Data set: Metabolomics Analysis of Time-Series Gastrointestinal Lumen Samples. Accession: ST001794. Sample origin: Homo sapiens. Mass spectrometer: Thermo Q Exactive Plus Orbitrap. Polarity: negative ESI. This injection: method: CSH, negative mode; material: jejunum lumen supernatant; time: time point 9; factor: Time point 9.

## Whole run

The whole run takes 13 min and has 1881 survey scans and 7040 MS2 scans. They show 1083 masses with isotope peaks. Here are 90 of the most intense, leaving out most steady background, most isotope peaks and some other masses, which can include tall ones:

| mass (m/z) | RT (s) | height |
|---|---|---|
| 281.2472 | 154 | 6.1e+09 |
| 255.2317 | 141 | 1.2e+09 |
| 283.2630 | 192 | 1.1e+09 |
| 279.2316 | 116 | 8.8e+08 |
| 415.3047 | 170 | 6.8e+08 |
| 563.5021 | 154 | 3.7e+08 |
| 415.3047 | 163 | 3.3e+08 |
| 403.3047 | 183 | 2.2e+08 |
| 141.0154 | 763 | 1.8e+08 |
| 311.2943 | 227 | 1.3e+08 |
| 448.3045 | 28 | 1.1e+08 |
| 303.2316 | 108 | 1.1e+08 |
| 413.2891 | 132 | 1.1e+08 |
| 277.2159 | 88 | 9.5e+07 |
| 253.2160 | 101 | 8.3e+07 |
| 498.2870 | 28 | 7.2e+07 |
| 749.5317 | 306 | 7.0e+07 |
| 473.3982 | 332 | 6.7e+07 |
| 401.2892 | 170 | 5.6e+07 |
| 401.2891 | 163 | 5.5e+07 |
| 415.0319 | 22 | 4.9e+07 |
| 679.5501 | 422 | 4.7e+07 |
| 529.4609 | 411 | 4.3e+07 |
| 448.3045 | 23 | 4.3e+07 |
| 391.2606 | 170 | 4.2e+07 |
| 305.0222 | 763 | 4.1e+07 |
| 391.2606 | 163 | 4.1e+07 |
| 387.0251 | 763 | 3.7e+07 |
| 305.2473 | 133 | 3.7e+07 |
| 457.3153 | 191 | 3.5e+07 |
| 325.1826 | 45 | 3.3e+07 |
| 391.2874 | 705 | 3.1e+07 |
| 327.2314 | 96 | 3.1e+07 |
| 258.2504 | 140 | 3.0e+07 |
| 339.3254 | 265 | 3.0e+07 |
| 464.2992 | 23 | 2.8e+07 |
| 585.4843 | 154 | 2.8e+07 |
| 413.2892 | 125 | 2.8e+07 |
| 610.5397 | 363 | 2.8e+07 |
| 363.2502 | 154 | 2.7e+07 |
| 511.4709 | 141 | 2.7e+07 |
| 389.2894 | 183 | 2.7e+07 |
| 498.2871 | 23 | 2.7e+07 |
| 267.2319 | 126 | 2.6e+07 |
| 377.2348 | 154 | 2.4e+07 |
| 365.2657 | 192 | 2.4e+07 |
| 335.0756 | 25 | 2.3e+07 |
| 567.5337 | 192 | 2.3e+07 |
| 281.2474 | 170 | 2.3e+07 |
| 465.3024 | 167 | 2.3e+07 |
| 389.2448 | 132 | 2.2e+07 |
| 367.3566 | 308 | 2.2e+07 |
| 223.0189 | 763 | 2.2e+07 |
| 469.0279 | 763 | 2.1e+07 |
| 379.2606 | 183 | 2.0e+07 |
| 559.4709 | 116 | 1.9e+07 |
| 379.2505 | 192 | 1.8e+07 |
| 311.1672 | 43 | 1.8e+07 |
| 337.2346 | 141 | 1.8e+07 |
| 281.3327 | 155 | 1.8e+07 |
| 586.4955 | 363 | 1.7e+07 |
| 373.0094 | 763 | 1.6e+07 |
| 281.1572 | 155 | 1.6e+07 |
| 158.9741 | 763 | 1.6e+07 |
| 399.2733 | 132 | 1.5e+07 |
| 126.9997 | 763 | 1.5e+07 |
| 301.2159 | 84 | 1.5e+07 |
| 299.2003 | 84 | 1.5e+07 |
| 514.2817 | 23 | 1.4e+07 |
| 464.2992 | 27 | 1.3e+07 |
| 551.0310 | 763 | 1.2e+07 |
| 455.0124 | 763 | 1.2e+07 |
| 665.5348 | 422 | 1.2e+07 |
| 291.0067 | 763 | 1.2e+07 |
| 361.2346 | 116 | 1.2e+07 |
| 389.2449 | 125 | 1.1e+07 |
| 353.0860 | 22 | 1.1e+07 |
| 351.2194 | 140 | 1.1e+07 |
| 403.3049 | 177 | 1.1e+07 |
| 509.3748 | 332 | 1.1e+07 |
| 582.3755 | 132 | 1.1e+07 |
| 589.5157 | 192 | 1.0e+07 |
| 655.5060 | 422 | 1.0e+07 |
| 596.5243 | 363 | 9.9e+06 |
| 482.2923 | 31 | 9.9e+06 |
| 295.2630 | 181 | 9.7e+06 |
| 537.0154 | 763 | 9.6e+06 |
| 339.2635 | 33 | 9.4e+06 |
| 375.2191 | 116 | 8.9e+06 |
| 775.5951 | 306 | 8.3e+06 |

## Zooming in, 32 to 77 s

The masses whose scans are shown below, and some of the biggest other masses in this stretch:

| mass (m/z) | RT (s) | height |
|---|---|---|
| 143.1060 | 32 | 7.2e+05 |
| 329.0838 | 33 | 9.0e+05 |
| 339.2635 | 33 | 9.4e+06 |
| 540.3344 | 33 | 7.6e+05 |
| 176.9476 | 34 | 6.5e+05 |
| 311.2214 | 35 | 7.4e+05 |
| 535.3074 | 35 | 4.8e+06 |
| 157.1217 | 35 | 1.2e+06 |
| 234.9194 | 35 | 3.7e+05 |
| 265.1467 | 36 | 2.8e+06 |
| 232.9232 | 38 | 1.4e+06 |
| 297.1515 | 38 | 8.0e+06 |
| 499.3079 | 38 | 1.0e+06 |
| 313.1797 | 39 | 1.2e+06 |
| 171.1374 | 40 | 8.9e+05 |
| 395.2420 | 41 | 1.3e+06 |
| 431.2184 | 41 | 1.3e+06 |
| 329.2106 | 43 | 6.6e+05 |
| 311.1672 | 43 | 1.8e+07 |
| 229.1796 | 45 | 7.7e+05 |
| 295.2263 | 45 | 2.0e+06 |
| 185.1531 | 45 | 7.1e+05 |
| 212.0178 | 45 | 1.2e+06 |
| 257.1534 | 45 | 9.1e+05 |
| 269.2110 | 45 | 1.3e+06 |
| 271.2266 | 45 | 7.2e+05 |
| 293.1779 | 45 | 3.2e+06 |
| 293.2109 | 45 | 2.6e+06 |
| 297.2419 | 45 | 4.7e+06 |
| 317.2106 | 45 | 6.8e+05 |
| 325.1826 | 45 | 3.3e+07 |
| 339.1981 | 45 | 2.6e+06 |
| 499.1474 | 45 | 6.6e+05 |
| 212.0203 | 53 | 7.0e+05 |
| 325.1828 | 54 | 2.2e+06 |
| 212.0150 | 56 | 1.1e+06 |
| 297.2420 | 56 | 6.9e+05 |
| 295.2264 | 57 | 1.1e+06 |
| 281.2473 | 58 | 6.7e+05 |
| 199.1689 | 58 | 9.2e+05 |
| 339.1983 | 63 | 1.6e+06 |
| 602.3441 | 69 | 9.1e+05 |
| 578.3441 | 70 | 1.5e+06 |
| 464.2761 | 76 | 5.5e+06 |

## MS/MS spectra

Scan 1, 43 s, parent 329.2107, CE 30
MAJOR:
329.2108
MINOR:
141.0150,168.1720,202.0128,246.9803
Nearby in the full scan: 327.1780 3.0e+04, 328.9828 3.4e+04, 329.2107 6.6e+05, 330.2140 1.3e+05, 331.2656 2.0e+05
Tentative composition C21H29O3-.

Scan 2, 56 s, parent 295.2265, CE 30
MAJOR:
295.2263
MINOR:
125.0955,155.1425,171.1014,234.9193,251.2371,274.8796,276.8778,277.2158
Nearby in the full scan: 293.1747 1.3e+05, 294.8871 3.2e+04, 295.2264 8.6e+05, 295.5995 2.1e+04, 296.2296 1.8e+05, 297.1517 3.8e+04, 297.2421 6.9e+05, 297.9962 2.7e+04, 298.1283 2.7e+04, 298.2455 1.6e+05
The ion is C18H31O3-.
Annotated peaks:
- 295.2263: C18H31O3- (precursor)
- 277.2158: C18H29O2-
- 251.2371: C17H31O-
- 171.1014: C9H15O3-
- 155.1425: C10H19O-
- 125.0955: C8H13O-

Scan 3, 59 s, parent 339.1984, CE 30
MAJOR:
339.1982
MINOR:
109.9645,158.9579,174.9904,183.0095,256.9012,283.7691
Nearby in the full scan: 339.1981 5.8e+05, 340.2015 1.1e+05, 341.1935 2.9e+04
Tentative composition C19H31O3S-. This scan alone may not settle the call.

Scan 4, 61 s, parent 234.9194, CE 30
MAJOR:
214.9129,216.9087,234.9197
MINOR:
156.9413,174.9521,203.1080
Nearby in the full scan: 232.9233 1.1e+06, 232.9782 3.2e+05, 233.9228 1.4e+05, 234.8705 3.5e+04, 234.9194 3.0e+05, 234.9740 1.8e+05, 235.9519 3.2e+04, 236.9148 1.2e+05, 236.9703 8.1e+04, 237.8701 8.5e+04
Losses from the precursor: H2O to 216.9087, HF to 214.9129.

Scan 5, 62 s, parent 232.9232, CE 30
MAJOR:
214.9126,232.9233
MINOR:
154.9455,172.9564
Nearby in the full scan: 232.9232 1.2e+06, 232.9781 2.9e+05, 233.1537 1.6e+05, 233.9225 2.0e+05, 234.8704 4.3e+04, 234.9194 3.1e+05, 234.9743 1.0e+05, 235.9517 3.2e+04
Likely inorganic or metal-containing ion.

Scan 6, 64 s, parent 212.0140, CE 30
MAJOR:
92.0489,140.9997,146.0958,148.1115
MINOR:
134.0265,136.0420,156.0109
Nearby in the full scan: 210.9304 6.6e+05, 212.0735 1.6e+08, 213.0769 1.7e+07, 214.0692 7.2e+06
No annotation. The spectrum may be mixed.

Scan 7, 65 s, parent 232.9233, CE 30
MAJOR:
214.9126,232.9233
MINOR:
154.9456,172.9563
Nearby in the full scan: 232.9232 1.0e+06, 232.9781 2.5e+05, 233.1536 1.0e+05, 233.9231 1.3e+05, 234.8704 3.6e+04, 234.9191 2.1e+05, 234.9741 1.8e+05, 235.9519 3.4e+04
Likely inorganic or metal-containing ion.

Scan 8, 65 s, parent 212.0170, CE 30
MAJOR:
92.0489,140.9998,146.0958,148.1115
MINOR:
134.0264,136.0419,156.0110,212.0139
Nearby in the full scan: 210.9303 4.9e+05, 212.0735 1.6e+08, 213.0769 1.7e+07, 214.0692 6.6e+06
Unassigned. The spectrum may be mixed.

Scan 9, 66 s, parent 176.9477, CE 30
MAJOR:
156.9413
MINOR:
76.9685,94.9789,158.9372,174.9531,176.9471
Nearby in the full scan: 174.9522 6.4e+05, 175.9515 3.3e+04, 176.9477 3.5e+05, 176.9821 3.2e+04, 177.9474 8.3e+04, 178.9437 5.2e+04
Losses from the precursor: H2O to 158.9372, HF to 156.9413.

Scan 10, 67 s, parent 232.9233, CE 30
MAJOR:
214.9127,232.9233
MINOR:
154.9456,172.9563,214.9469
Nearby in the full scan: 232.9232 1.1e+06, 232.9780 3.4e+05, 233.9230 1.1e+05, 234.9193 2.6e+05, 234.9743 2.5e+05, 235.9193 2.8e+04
Likely inorganic or metal-containing ion.

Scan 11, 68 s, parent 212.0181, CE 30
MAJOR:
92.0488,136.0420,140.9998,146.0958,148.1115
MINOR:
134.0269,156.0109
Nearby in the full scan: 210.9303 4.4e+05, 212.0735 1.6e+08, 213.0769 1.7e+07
Unassigned. The spectrum may be mixed.

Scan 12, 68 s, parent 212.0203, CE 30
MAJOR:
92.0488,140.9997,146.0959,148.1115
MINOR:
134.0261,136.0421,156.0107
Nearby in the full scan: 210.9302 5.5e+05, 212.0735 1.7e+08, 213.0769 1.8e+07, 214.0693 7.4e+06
Not annotated. The spectrum may be mixed.

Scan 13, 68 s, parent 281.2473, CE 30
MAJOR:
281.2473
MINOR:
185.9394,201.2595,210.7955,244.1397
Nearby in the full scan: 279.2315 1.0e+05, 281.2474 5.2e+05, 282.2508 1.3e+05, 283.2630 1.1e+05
Tentative composition C18H33O2-. May be an in-source fragment.

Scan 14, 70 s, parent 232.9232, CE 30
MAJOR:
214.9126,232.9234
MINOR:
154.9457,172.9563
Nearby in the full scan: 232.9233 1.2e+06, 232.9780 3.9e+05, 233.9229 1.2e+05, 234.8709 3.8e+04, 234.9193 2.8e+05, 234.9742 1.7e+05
Likely inorganic or metal-containing ion.

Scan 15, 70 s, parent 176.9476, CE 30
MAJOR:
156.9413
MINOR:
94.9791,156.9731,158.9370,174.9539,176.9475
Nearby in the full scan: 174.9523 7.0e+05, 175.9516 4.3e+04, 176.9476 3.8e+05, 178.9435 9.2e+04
Losses from the precursor: H2O to 158.9370, HF to 156.9413.

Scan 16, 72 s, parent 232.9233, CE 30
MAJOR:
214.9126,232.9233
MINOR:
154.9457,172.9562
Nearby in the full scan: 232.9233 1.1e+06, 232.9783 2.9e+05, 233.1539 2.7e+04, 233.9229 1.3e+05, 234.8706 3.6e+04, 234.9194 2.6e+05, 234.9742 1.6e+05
Likely inorganic or metal-containing ion.

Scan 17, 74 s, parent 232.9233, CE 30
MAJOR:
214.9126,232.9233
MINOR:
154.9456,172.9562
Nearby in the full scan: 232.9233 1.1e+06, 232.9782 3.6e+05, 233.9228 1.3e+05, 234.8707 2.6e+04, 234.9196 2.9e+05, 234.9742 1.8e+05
Likely inorganic or metal-containing ion.

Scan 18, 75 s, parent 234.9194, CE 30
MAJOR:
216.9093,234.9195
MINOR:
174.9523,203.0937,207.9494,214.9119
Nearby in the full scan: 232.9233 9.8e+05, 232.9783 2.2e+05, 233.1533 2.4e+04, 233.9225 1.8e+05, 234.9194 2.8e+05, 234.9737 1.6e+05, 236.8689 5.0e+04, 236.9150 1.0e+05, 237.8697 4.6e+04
Losses from the precursor: H2O to 216.9093, HF to 214.9119.

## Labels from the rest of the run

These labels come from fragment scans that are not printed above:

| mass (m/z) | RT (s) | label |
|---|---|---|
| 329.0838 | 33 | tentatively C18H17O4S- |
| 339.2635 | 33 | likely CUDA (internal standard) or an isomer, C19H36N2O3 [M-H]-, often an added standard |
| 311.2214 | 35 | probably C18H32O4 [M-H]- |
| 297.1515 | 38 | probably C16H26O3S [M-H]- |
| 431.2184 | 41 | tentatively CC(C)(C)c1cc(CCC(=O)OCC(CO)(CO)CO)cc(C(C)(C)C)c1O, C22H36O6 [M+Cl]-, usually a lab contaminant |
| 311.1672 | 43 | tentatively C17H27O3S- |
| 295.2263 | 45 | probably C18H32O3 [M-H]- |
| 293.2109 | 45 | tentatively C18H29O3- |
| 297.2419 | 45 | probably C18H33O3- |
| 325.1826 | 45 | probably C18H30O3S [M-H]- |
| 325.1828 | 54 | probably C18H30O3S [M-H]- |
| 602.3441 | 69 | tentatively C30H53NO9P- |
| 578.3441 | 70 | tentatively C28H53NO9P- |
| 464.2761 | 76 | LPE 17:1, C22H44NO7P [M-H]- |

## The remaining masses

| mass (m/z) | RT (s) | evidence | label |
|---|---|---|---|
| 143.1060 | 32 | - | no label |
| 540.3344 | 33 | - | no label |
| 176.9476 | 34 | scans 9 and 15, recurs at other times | no label (perhaps background, or a peak's tail) |
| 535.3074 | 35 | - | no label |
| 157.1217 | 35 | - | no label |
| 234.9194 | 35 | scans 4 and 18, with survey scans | probably an isotope peak of 232.9232 |
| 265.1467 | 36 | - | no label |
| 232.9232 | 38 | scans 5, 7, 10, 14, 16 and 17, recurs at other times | probably an inorganic or metal-containing ion (perhaps background, or a peak's tail) |
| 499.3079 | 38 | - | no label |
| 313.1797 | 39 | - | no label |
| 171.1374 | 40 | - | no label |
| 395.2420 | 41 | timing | probably [M-H]- of the molecule that gives 431.2184 (C22H36O6), usually a lab contaminant |
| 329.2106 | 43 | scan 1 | tentatively C21H29O3- |
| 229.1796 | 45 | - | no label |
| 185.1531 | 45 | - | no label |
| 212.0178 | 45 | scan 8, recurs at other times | no label (perhaps background, or a peak's tail) |
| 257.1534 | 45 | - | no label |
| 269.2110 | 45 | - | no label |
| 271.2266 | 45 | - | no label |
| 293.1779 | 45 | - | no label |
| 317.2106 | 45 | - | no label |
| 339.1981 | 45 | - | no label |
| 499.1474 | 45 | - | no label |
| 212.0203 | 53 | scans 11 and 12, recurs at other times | no label (perhaps background, or a peak's tail) |
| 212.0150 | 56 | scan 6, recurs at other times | no label (perhaps background, or a peak's tail) |
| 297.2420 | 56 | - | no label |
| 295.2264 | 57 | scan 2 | C18H31O3- |
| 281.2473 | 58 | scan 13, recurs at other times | tentatively C18H33O2- (perhaps background, or a peak's tail) |
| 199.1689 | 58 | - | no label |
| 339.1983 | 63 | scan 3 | tentatively C19H31O3S- |

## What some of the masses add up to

- At 41 s, 2 masses probably come from one molecule, tentatively CC(C)(C)c1cc(CCC(=O)OCC(CO)(CO)CO)cc(C(C)(C)C)c1O (C22H36O6), usually a lab contaminant: 431.2184 [M+Cl]- and 395.2420 [M-H]-.